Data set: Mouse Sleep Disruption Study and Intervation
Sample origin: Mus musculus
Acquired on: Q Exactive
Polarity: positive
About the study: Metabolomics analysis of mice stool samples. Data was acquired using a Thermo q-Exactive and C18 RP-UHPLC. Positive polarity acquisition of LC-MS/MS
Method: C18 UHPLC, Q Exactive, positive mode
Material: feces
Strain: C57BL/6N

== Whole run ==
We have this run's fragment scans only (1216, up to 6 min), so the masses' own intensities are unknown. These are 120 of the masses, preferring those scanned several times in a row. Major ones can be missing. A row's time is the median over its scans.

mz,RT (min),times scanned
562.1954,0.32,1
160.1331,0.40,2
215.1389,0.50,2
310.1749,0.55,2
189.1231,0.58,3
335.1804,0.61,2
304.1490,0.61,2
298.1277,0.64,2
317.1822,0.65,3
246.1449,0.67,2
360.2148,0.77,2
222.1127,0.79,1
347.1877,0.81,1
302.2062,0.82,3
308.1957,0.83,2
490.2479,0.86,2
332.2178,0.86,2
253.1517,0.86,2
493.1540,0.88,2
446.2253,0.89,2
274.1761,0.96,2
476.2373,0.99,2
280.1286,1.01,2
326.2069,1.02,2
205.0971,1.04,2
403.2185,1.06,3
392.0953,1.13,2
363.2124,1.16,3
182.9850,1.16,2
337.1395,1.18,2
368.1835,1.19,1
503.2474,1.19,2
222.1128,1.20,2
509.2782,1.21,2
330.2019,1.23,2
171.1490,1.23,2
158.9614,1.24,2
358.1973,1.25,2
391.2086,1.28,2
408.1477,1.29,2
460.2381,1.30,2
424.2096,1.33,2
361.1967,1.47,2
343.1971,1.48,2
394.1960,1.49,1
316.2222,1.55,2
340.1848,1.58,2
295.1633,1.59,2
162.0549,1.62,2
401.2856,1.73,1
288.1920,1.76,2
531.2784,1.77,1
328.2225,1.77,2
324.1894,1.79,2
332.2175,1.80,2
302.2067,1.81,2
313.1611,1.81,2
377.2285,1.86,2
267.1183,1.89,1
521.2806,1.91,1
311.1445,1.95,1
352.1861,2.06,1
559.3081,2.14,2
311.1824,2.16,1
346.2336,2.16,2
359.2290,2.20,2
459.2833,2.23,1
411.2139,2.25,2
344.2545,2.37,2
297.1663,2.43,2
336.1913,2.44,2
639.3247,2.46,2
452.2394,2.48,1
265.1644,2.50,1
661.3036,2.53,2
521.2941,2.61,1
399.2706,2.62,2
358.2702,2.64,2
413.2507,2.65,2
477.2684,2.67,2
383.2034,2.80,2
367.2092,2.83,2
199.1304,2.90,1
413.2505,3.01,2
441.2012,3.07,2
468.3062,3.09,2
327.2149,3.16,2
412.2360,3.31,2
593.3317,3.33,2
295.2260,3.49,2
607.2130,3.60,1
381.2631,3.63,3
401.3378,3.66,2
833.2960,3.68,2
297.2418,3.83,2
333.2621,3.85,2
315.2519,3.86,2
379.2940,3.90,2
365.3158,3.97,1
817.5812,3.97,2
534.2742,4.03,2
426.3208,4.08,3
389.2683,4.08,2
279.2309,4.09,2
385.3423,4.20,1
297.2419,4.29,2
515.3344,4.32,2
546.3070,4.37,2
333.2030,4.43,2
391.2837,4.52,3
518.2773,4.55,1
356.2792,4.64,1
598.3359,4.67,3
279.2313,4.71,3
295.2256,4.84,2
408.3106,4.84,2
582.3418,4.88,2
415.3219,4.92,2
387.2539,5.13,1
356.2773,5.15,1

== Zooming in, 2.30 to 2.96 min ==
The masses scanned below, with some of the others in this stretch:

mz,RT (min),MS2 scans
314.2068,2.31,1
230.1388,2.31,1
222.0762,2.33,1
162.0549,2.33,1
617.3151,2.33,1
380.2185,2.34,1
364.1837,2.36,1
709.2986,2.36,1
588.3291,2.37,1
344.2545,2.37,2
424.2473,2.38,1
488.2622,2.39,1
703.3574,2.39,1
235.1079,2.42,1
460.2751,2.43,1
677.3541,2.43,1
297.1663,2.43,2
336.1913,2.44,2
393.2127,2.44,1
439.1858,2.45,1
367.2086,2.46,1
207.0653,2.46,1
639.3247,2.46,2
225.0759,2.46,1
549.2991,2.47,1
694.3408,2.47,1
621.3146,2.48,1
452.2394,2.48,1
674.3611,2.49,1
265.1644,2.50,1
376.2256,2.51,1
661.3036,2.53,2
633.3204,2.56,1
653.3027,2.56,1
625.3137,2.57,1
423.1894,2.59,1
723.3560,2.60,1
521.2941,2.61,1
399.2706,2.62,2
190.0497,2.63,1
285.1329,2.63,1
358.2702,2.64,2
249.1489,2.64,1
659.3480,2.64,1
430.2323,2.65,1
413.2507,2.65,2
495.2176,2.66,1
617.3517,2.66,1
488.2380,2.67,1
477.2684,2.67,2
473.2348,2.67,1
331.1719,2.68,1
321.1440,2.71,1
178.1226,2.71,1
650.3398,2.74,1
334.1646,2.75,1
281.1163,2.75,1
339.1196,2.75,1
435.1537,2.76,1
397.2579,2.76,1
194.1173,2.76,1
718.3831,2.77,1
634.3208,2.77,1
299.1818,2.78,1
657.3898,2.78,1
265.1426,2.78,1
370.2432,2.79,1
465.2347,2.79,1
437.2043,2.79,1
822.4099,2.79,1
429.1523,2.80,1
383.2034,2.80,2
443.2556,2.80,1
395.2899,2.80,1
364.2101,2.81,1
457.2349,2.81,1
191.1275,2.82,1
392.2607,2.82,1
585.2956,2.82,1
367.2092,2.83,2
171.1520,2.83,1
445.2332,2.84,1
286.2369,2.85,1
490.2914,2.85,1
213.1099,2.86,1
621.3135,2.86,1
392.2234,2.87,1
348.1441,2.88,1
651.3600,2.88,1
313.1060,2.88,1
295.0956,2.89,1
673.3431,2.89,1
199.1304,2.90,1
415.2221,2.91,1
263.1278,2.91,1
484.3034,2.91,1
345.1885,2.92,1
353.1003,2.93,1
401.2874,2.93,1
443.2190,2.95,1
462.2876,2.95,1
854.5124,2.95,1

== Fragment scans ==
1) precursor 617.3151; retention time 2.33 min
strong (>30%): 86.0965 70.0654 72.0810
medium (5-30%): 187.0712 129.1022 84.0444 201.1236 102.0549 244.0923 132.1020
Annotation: Tentative composition C26H45N6O11+. This spectrum alone may not be enough to confirm it.
Peak assignments: 70.0654 = C4H8N+ | 72.0810 = C4H10N+ | 84.0444 = C4H6NO+ | 86.0965 = C5H12N+ | 102.0549 = C4H8NO2+ | 132.1020 = C6H14NO2+ | 187.0712 = C7H11N2O4+ | 201.1236 = C9H17N2O3+ | 244.0923 = C9H14N3O5+

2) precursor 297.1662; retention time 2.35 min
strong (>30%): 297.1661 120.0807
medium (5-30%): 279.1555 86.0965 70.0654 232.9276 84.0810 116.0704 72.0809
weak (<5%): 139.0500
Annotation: Neutral losses: H2O to 279.1555. By mass alone: 116.0704 C5H10NO2+, 86.0965 C5H12N+, 84.0810 C5H10N+, 72.0809 C4H10N+, 70.0654 C4H8N+. Often a marker: 86.0965 (leucine or isoleucine immonium), 84.0810 (lysine or pipecolate immonium), 70.0654 (proline immonium); isomers are possible. Tentative formulas, best first: C11H25N2O7+, score 0.11. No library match.

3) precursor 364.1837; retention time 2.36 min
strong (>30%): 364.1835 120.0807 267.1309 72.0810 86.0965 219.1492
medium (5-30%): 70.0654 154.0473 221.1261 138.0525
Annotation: By mass alone: 120.0807 C8H10N+, 86.0965 C5H12N+, 72.0810 C4H10N+, 70.0654 C4H8N+. Often a marker: 120.0807 (phenylalanine immonium), 86.0965 (leucine or isoleucine immonium), 70.0654 (proline immonium); isomers are possible. Formula: undetermined. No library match.

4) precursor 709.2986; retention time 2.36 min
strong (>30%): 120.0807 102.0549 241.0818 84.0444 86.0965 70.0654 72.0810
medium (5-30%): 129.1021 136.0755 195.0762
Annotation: By mass alone: 120.0807 C8H10N+, 102.0549 C4H8NO2+, 86.0965 C5H12N+, 84.0444 C4H6NO+, 72.0810 C4H10N+, 70.0654 C4H8N+. Often a marker: 120.0807 (phenylalanine immonium), 86.0965 (leucine or isoleucine immonium), 84.0444 (glutamate or glutamine fragment); isomers are possible. Formula: undetermined. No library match.

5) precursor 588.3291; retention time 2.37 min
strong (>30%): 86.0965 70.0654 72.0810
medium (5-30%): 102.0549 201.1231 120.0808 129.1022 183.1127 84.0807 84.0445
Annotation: By mass alone: 120.0808 C8H10N+, 102.0549 C4H8NO2+, 86.0965 C5H12N+, 84.0807 C5H10N+, 84.0445 C4H6NO+, 72.0810 C4H10N+, 70.0654 C4H8N+. Often a marker: 120.0808 (phenylalanine immonium), 86.0965 (leucine or isoleucine immonium), 84.0807 (lysine or pipecolate immonium); isomers are possible. Formula: undetermined. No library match.

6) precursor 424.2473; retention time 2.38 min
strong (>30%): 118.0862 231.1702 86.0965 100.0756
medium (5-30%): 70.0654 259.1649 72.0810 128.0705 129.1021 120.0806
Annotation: By mass alone: 120.0806 C8H10N+, 118.0862 C5H12NO2+, 86.0965 C5H12N+, 72.0810 C4H10N+, 70.0654 C4H8N+. Often a marker: 86.0965 (leucine or isoleucine immonium), 70.0654 (proline immonium); isomers are possible. Tentative formulas, best first: C18H38N3O6S+, score 0.12. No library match.

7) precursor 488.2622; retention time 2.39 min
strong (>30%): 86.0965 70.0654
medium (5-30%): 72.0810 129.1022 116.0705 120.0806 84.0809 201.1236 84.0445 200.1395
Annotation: By mass alone: 120.0806 C8H10N+, 116.0705 C5H10NO2+, 86.0965 C5H12N+, 84.0809 C5H10N+, 84.0445 C4H6NO+, 72.0810 C4H10N+, 70.0654 C4H8N+. Often a marker: 120.0806 (phenylalanine immonium), 86.0965 (leucine or isoleucine immonium), 84.0809 (lysine or pipecolate immonium); isomers are possible. Formula: undetermined. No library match.

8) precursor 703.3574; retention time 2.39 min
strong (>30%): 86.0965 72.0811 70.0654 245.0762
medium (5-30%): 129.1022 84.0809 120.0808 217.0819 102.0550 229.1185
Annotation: By mass alone: 120.0808 C8H10N+, 102.0550 C4H8NO2+, 86.0965 C5H12N+, 84.0809 C5H10N+, 72.0811 C4H10N+, 70.0654 C4H8N+. Often a marker: 120.0808 (phenylalanine immonium), 86.0965 (leucine or isoleucine immonium), 84.0809 (lysine or pipecolate immonium); isomers are possible. Formula: undetermined. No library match.

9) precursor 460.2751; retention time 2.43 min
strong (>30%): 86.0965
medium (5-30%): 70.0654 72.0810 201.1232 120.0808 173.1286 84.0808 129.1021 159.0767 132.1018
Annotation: Tentative composition C20H38N5O7+. A better scan would help confirm this.
Peak assignments: 70.0654 = C4H8N+ | 72.0810 = C4H10N+ | 84.0808 = C5H10N+ | 86.0965 = C5H12N+ | 120.0808 = C8H10N+ | 132.1018 = C6H14NO2+ | 159.0767 = C6H11N2O3+ | 173.1286 = C8H17N2O2+ | 201.1232 = C9H17N2O3+

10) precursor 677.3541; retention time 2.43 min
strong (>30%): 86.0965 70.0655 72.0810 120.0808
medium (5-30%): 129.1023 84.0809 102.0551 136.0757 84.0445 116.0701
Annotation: By mass alone: 120.0808 C8H10N+, 116.0701 C5H10NO2+, 102.0551 C4H8NO2+, 86.0965 C5H12N+, 84.0809 C5H10N+, 84.0445 C4H6NO+, 72.0810 C4H10N+, 70.0655 C4H8N+. Often a marker: 120.0808 (phenylalanine immonium), 86.0965 (leucine or isoleucine immonium), 84.0809 (lysine or pipecolate immonium); isomers are possible. Formula: undetermined. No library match.

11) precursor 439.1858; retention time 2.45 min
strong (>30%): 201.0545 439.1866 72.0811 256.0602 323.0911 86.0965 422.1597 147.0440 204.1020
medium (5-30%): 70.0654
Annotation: C24H27N2O6+; most likely C24H26N2O6 as [M+H]+. No structure assigned.
Peak assignments: 70.0654 = C4H8N+ | 72.0811 = C4H10N+ | 86.0965 = C5H12N+ | 147.0440 = C9H7O2+ | 201.0545 = C12H9O3+ | 204.1020 = C12H14NO2+ | 256.0602 = C14H10NO4+ | 323.0911 = C19H15O5+ | 422.1597 = C24H24NO6+ | 439.1866 = precursor

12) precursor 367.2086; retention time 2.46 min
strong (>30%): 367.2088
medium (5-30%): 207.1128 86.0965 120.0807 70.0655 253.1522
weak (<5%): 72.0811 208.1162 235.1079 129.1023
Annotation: By mass alone: 120.0807 C8H10N+, 86.0965 C5H12N+, 72.0811 C4H10N+, 70.0655 C4H8N+. Often a marker: 120.0807 (phenylalanine immonium), 86.0965 (leucine or isoleucine immonium), 70.0655 (proline immonium); isomers are possible. Formula: undetermined. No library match.

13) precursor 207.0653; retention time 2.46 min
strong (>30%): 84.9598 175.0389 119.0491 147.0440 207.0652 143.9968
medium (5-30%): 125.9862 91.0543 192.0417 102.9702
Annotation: [M+H-H2O]+ of C11H12O5; best candidate, uncertain: Sinapic acid, COc1cc(C=CC(=O)O)cc(OC)c1O. Likely class: Cinnamic acids and derivatives.
Peak assignments: 91.0543 = C7H7+ | 119.0491 = C8H7O+ | 147.0440 = C9H7O2+ | 175.0389 = C10H7O3+ | 192.0417 = C10H8O4+• | 207.0652 = precursor
Structure candidates for C11H12O5 [M+H-H2O]+, most likely first: Sinapic acid, COc1cc(C=CC(=O)O)cc(OC)c1O: 66% | other: 34%

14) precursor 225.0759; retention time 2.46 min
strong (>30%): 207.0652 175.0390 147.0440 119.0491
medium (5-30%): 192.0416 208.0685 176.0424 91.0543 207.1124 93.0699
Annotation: Comes out with scan 13, and the two masses fit one molecule, C11H12O5, as [M+H-H2O]+ there and [M+H]+ here. Level 2: Sinapic acid | C11H12O5 | [M+H]+ | COc1cc(C=CC(=O)O)cc(OC)c1O.
Peak assignments: 91.0543 = C7H7+ benzyl/tropylium | 93.0699 = C7H9+ | 119.0491 = C8H7O+ | 147.0440 = C9H7O2+ coumaroyl acylium | 175.0390 = C10H7O3+ | 192.0416 = C10H8O4+• | 207.0652 = C11H11O4+

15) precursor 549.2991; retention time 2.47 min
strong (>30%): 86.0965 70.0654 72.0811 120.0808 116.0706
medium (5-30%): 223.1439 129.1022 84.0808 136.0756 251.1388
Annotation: C24H42N6NaO7+; most likely C24H42N6O7 as [M+Na]+. No structure assigned. This ion alone may not settle the call.
Peak assignments: 70.0654 = C4H8N+ | 72.0811 = C4H10N+ | 84.0808 = C5H10N+ | 86.0965 = C5H12N+ | 116.0706 = C5H10NO2+ | 120.0808 = C8H10N+ | 136.0756 = C8H10NO+ | 223.1439 = C12H19N2O2+

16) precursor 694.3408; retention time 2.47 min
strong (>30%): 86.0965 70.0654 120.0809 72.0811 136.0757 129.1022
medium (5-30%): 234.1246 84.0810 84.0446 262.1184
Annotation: By mass alone: 120.0809 C8H10N+, 86.0965 C5H12N+, 84.0810 C5H10N+, 84.0446 C4H6NO+, 72.0811 C4H10N+, 70.0654 C4H8N+. Often a marker: 120.0809 (phenylalanine immonium), 86.0965 (leucine or isoleucine immonium), 84.0810 (lysine or pipecolate immonium); isomers are possible. Formula: undetermined. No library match.

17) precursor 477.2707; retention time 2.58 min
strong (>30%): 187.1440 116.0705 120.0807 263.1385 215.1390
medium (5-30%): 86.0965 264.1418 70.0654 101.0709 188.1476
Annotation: C24H37N4O6+; most likely C24H36N4O6 as [M+H]+. No structure assigned.
Peak assignments: 70.0654 = C4H8N+ | 86.0965 = C5H12N+ | 101.0709 = C4H9N2O+ | 116.0705 = C5H10NO2+ | 120.0807 = C8H10N+ | 187.1440 = C9H19N2O2+ | 215.1390 = C10H19N2O3+ | 263.1385 = C14H19N2O3+
Structure candidates for C24H36N4O6 [M+H]+, most likely first: CCC(C)C(NC(=O)C(N)C(C)O)C(=O)NC(Cc1ccccc1)C(=O)N1CCCC1C(=O)O (in silico): 13% | CC(C)CC(NC(=O)C(N)C(C)O)C(=O)NC(Cc1ccccc1)C(=O)N1CCCC1C(=O)O (in silico): 8% | other: 79%

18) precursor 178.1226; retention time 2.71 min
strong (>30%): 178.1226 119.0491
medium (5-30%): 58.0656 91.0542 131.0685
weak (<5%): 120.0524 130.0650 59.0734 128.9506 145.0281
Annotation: The ion is C11H16NO+.
Peak assignments: 58.0656 = C3H8N+ | 91.0542 = C7H7+ | 119.0491 = C8H7O+ | 130.0650 = C9H8N+ | 178.1226 = precursor
Structure candidates for C11H16NO [M]+, most likely first: (3-formylphenyl)methyl-trimethylazanium, C[N+](C)(C)Cc1cccc(C=O)c1: 34% | (2-formylphenyl)methyl-trimethylazanium, C[N+](C)(C)Cc1ccccc1C=O: 27% | trimethyl(phenacyl)azanium, C[N+](C)(C)CC(=O)c1ccccc1: 16% | (4-formylphenyl)methyl-trimethylazanium, C[N+](C)(C)Cc1ccc(C=O)cc1: 4% | other: 19%

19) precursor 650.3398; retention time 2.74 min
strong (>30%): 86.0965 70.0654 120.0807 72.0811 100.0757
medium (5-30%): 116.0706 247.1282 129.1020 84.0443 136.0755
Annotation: Tentative composition C31H48N5O10+. A better scan would help confirm this.
Peak assignments: 70.0654 = C4H8N+ | 72.0811 = C4H10N+ | 84.0443 = C4H6NO+ | 86.0965 = C5H12N+ | 100.0757 = C5H10NO+ | 116.0706 = C5H10NO2+ | 120.0807 = C8H10N+ | 136.0755 = C8H10NO+ | 247.1282 = C10H19N2O5+

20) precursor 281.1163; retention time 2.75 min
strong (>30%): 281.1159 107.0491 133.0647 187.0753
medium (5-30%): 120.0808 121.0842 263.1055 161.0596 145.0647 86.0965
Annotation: Neutral losses: H2O to 263.1055. By mass alone: 120.0808 C8H10N+, 86.0965 C5H12N+. Often a marker: 120.0808 (phenylalanine immonium), 86.0965 (leucine or isoleucine immonium); isomers are possible. Tentative formulas, best first: C13H18ClN4O+, score 0.10. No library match.

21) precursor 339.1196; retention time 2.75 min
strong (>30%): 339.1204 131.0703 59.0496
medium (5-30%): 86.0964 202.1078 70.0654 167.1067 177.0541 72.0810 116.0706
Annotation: By mass alone: 116.0706 C5H10NO2+, 86.0964 C5H12N+, 72.0810 C4H10N+, 70.0654 C4H8N+, 59.0496 C3H7O+. Often a marker: 86.0964 (leucine or isoleucine immonium), 70.0654 (proline immonium); isomers are possible. Tentative formulas, best first: C15H19N2O7+, score 0.09. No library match.

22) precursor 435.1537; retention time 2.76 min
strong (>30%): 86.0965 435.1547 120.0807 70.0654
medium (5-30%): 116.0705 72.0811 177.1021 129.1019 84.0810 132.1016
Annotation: By mass alone: 120.0807 C8H10N+, 116.0705 C5H10NO2+, 86.0965 C5H12N+, 84.0810 C5H10N+, 72.0811 C4H10N+, 70.0654 C4H8N+. Often a marker: 120.0807 (phenylalanine immonium), 86.0965 (leucine or isoleucine immonium), 70.0654 (proline immonium); isomers are possible. Tentative formulas, best first: C24H23N2O6+, score 0.31. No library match.

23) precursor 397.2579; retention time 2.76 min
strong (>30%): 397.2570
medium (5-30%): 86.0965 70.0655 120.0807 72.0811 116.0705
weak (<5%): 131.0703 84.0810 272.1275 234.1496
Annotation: By mass alone: 120.0807 C8H10N+, 116.0705 C5H10NO2+, 86.0965 C5H12N+, 84.0810 C5H10N+, 72.0811 C4H10N+, 70.0655 C4H8N+. Often a marker: 120.0807 (phenylalanine immonium), 86.0965 (leucine or isoleucine immonium), 84.0810 (lysine or pipecolate immonium); isomers are possible. Formula: undetermined. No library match.

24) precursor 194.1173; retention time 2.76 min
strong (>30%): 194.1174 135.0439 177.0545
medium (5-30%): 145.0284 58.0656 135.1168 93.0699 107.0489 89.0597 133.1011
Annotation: Tentative composition C11H16NO2+.
Peak assignments: 58.0656 = C3H8N+ | 93.0699 = C7H9+ | 107.0489 = C7H7O+ | 133.1011 = C10H13+ | 135.0439 = C8H7O2+ | 135.1168 = C10H15+ | 194.1174 = precursor
Structure candidates for C11H16NO2 [M]+, most likely first: (4-carboxyphenyl)methyl-trimethylazanium, C[N+](C)(C)Cc1ccc(C(=O)O)cc1: 16% | other: 84%

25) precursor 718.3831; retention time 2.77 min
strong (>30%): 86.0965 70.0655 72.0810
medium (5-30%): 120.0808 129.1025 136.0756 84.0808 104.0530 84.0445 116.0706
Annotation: By mass alone: 120.0808 C8H10N+, 116.0706 C5H10NO2+, 86.0965 C5H12N+, 84.0808 C5H10N+, 84.0445 C4H6NO+, 72.0810 C4H10N+, 70.0655 C4H8N+. Often a marker: 120.0808 (phenylalanine immonium), 86.0965 (leucine or isoleucine immonium), 84.0808 (lysine or pipecolate immonium); isomers are possible. Formula: undetermined. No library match.

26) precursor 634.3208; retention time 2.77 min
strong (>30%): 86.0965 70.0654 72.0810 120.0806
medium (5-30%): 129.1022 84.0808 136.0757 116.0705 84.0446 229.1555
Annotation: By mass alone: 120.0806 C8H10N+, 116.0705 C5H10NO2+, 86.0965 C5H12N+, 84.0808 C5H10N+, 84.0446 C4H6NO+, 72.0810 C4H10N+, 70.0654 C4H8N+. Often a marker: 120.0806 (phenylalanine immonium), 84.0808 (lysine or pipecolate immonium), 84.0446 (glutamate or glutamine fragment); isomers are possible. Formula: undetermined. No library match.

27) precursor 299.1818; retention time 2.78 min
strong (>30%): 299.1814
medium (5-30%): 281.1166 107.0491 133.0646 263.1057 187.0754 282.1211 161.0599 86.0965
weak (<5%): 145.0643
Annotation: By mass alone: 86.0965 C5H12N+. Often a marker: 86.0965 (leucine or isoleucine immonium); isomers are possible. Formula: undetermined. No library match.

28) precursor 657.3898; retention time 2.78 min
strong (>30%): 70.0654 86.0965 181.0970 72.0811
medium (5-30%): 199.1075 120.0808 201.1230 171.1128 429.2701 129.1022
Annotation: By mass alone: 120.0808 C8H10N+, 86.0965 C5H12N+, 72.0811 C4H10N+, 70.0654 C4H8N+. Often a marker: 120.0808 (phenylalanine immonium), 86.0965 (leucine or isoleucine immonium), 70.0654 (proline immonium); isomers are possible. Formula: undetermined. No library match.

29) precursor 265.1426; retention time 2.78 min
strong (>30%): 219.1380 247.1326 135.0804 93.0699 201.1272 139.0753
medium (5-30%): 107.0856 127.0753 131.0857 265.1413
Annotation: Neutral losses: H2O to 247.1326, CH2O2 to 219.1380, CH2O2 + H2O to 201.1272. By mass alone: 131.0857 C10H11+, 107.0856 C8H11+, 93.0699 C7H9+. Formula: undetermined. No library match.

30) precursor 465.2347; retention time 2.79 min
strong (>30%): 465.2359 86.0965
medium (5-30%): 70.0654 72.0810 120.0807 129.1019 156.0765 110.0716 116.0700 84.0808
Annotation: By mass alone: 120.0807 C8H10N+, 116.0700 C5H10NO2+, 86.0965 C5H12N+, 84.0808 C5H10N+, 72.0810 C4H10N+, 70.0654 C4H8N+. Often a marker: 120.0807 (phenylalanine immonium), 86.0965 (leucine or isoleucine immonium), 84.0808 (lysine or pipecolate immonium); isomers are possible. Formula: undetermined. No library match.

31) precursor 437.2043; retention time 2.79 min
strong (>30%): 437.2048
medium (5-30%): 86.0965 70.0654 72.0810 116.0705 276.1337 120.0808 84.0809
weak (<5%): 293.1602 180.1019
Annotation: C23H30N2NaO5+; most likely C23H30N2O5 as [M+Na]+. No structure assigned. This ion alone may not settle the call.
Peak assignments: 70.0654 = C4H8N+ | 72.0810 = C4H10N+ | 84.0809 = C5H10N+ | 86.0965 = C5H12N+ | 116.0705 = C5H10NO2+ | 120.0808 = C8H10N+ | 180.1019 = C10H14NO2+ | 437.2048 = precursor

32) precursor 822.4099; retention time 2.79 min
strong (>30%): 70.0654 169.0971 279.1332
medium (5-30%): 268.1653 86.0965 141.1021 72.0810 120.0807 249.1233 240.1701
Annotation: By mass alone: 120.0807 C8H10N+, 86.0965 C5H12N+, 72.0810 C4H10N+, 70.0654 C4H8N+. Often a marker: 86.0965 (leucine or isoleucine immonium), 70.0654 (proline immonium); isomers are possible. Formula: undetermined. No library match.

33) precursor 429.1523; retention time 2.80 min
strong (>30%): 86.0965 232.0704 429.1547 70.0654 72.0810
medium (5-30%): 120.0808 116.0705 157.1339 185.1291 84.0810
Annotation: By mass alone: 120.0808 C8H10N+, 116.0705 C5H10NO2+, 86.0965 C5H12N+, 84.0810 C5H10N+, 72.0810 C4H10N+, 70.0654 C4H8N+. Often a marker: 120.0808 (phenylalanine immonium), 86.0965 (leucine or isoleucine immonium), 70.0654 (proline immonium); isomers are possible. Formula: undetermined. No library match.

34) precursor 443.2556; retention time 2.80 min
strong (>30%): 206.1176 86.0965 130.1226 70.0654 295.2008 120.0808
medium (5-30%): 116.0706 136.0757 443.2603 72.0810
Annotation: By mass alone: 120.0808 C8H10N+, 116.0706 C5H10NO2+, 86.0965 C5H12N+, 72.0810 C4H10N+, 70.0654 C4H8N+. Often a marker: 120.0808 (phenylalanine immonium), 86.0965 (leucine or isoleucine immonium), 70.0654 (proline immonium); isomers are possible. Tentative formulas, best first: C22H39N2O5S+, score 0.17. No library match.

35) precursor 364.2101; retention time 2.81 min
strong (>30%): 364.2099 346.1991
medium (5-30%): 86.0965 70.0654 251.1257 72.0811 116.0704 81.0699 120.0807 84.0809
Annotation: Tentative composition C20H30NO5+. A better scan would help confirm this.
Peak assignments: 70.0654 = C4H8N+ | 72.0811 = C4H10N+ | 81.0699 = C6H9+ | 84.0809 = C5H10N+ | 86.0965 = C5H12N+ | 116.0704 = C5H10NO2+ | 120.0807 = C8H10N+ | 346.1991 = C20H28NO4+ | 364.2099 = precursor

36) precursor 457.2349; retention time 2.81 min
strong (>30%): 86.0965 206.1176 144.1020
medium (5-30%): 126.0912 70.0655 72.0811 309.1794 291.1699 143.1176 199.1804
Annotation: By mass alone: 86.0965 C5H12N+, 72.0811 C4H10N+, 70.0655 C4H8N+. Often a marker: 86.0965 (leucine or isoleucine immonium), 70.0655 (proline immonium); isomers are possible. Formula: undetermined. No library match.

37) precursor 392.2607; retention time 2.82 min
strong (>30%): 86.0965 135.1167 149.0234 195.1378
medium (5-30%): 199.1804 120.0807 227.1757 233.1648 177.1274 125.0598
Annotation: By mass alone: 135.1167 C10H15+, 120.0807 C8H10N+, 86.0965 C5H12N+. Often a marker: 120.0807 (phenylalanine immonium), 86.0965 (leucine or isoleucine immonium); isomers are possible. Formula: undetermined. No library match.

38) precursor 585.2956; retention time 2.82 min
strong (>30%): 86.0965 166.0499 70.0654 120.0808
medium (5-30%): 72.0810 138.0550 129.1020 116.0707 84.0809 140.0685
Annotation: By mass alone: 120.0808 C8H10N+, 116.0707 C5H10NO2+, 86.0965 C5H12N+, 84.0809 C5H10N+, 72.0810 C4H10N+, 70.0654 C4H8N+. Often a marker: 120.0808 (phenylalanine immonium), 86.0965 (leucine or isoleucine immonium), 84.0809 (lysine or pipecolate immonium); isomers are possible. Formula: undetermined. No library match.

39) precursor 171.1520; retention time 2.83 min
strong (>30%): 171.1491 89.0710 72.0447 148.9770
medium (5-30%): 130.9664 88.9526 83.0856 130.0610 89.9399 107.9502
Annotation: Formula: undetermined. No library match.

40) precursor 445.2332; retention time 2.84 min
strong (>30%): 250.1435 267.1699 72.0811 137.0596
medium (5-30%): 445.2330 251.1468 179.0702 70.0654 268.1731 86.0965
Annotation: [M+H]+ of C24H32N2O6; best candidate, uncertain: JBIR-94, COc1cc(CCC(=O)NCCCCNC(=O)CCc2ccc(O)c(OC)c2)ccc1O.
Peak assignments: 70.0654 = C4H8N+ | 72.0811 = C4H10N+ | 86.0965 = C5H12N+ | 137.0596 = C8H9O2+ | 179.0702 = C10H11O3+ | 250.1435 = C14H20NO3+ | 267.1699 = C14H23N2O3+ | 445.2330 = precursor
Structure candidates for C24H32N2O6 [M+H]+, most likely first: JBIR-94, COc1cc(CCC(=O)NCCCCNC(=O)CCc2ccc(O)c(OC)c2)ccc1O: 69% | other: 31%

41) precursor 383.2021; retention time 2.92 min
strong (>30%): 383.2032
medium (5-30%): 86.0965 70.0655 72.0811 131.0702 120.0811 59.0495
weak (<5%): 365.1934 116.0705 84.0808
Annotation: Neutral losses: H2O to 365.1934. Tentative formulas, best first: C15H31N2O9+, score 0.52. If right, neutral C15H30N2O9, [M+H]+. If C15H31N2O9+: assigned product ions: 365.1934 C15H29N2O8+, 131.0702 C6H11O3+, 120.0811 C8H10N+, 116.0705 C5H10NO2+, 86.0965 C5H12N+, 84.0808 C5H10N+, 72.0811 C4H10N+, 70.0655 C4H8N+, 59.0495 C3H7O+. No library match.

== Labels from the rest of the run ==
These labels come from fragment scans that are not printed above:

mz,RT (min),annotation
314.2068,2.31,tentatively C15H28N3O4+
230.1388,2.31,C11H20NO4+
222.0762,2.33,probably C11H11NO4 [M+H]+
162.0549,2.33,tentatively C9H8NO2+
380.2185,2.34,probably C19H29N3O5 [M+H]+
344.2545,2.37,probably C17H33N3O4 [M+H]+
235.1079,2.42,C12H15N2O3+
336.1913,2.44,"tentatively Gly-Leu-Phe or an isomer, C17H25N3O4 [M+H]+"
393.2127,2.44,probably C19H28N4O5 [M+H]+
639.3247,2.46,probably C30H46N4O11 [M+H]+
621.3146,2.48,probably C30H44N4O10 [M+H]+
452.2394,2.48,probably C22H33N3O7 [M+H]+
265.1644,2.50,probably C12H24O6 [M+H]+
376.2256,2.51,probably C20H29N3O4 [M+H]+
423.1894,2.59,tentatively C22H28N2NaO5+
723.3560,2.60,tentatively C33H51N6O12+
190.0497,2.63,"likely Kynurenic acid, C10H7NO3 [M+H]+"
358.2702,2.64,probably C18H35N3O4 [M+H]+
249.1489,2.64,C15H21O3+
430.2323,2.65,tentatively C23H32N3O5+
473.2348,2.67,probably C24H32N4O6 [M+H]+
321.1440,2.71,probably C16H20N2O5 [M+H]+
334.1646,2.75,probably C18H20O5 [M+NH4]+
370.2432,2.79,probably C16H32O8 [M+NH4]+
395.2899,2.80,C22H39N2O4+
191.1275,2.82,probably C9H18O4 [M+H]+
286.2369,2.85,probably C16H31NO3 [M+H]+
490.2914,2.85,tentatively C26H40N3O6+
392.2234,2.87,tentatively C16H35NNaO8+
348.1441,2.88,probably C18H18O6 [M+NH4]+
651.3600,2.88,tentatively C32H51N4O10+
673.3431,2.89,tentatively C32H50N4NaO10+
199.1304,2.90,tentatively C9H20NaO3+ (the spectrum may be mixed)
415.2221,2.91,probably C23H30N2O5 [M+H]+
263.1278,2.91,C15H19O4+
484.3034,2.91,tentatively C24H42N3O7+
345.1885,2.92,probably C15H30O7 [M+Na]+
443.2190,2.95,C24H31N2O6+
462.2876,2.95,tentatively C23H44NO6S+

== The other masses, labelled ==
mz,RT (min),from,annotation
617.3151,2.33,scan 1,tentatively C26H45N6O11+
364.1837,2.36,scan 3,unknown
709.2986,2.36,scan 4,unknown
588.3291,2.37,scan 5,unknown
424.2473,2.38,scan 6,unknown
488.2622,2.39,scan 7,unknown
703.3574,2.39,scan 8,unknown
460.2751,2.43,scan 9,tentatively C20H38N5O7+
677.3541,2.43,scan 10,unknown
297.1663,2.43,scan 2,unknown
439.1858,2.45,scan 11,probably C24H26N2O6 [M+H]+
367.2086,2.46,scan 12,unknown
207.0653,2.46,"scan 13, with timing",probably [M+H-H2O]+ of the molecule that gives 225.0759 (putatively Sinapic acid)
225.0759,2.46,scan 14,"putatively Sinapic acid, C11H12O5 [M+H]+"
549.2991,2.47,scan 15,probably C24H42N6O7 [M+Na]+
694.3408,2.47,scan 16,unknown
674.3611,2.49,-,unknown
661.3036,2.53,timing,probably [M+Na]+ of the molecule that gives 639.3247 (C30H46N4O11)
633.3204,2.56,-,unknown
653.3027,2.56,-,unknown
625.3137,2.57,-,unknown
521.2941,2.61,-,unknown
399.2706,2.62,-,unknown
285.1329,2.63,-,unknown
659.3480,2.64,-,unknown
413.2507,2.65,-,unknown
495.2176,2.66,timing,probably [M+Na]+ of the molecule that gives 473.2348 (C24H32N4O6)
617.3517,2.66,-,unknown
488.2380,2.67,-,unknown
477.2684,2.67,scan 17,probably C24H36N4O6 [M+H]+
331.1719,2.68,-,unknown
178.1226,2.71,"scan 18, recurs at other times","C11H16NO+ (perhaps background, or a peak's tail)"
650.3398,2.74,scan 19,tentatively C31H48N5O10+
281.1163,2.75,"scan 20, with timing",probably [M+H-2H2O]+ of the molecule that gives 334.1646 (C18H20O5)
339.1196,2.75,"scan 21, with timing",probably [M+Na]+ of the molecule that gives 334.1646 (C18H20O5)
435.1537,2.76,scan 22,unknown
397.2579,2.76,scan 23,unknown
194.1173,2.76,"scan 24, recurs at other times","tentatively C11H16NO2+ (perhaps background, or a peak's tail)"
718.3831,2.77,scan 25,unknown
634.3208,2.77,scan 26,unknown
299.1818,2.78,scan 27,unknown
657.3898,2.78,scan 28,unknown
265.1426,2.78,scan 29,unknown
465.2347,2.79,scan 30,unknown
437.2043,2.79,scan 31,probably C23H30N2O5 [M+Na]+
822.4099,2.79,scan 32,unknown
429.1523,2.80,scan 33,unknown
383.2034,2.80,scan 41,unknown
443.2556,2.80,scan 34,unknown
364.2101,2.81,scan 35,tentatively C20H30NO5+
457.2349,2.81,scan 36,unknown
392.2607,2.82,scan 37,unknown
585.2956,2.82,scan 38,unknown
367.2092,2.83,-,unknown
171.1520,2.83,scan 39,unknown
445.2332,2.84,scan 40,"tentatively JBIR-94, C24H32N2O6 [M+H]+"
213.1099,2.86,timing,probably [M+Na]+ of the molecule that gives 191.1275 (C9H18O4)
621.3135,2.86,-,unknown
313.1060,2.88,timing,probably [M+H-H2O]+ of the molecule that gives 348.1441 (C18H18O6)
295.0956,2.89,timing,probably [M+H-2H2O]+ of the molecule that gives 348.1441 (C18H18O6)
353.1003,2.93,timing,probably [M+Na]+ of the molecule that gives 348.1441 (C18H18O6)
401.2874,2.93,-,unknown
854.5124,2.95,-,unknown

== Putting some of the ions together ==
- At 2.46 min, 2 masses probably come from one molecule, C30H46N4O11: 639.3247 [M+H]+ and 661.3036 [M+Na]+.
- At 2.46 min, 2 masses probably come from one molecule, putatively Sinapic acid (C11H12O5): 225.0759 [M+H]+ and 207.0653 [M+H-H2O]+.
- At 2.67 min, 2 masses probably come from one molecule, C24H32N4O6: 473.2348 [M+H]+ and 495.2176 [M+Na]+.
- At 2.75 min, 3 masses probably come from one molecule, C18H20O5: 334.1646 [M+NH4]+, 339.1196 [M+Na]+ and 281.1163 [M+H-2H2O]+.
- At 2.82 min, 2 masses probably come from one molecule, C9H18O4: 191.1275 [M+H]+ and 213.1099 [M+Na]+.
- At 2.88 min, 4 masses probably come from one molecule, C18H18O6: 348.1441 [M+NH4]+, 353.1003 [M+Na]+, 313.1060 [M+H-H2O]+ and 295.0956 [M+H-2H2O]+.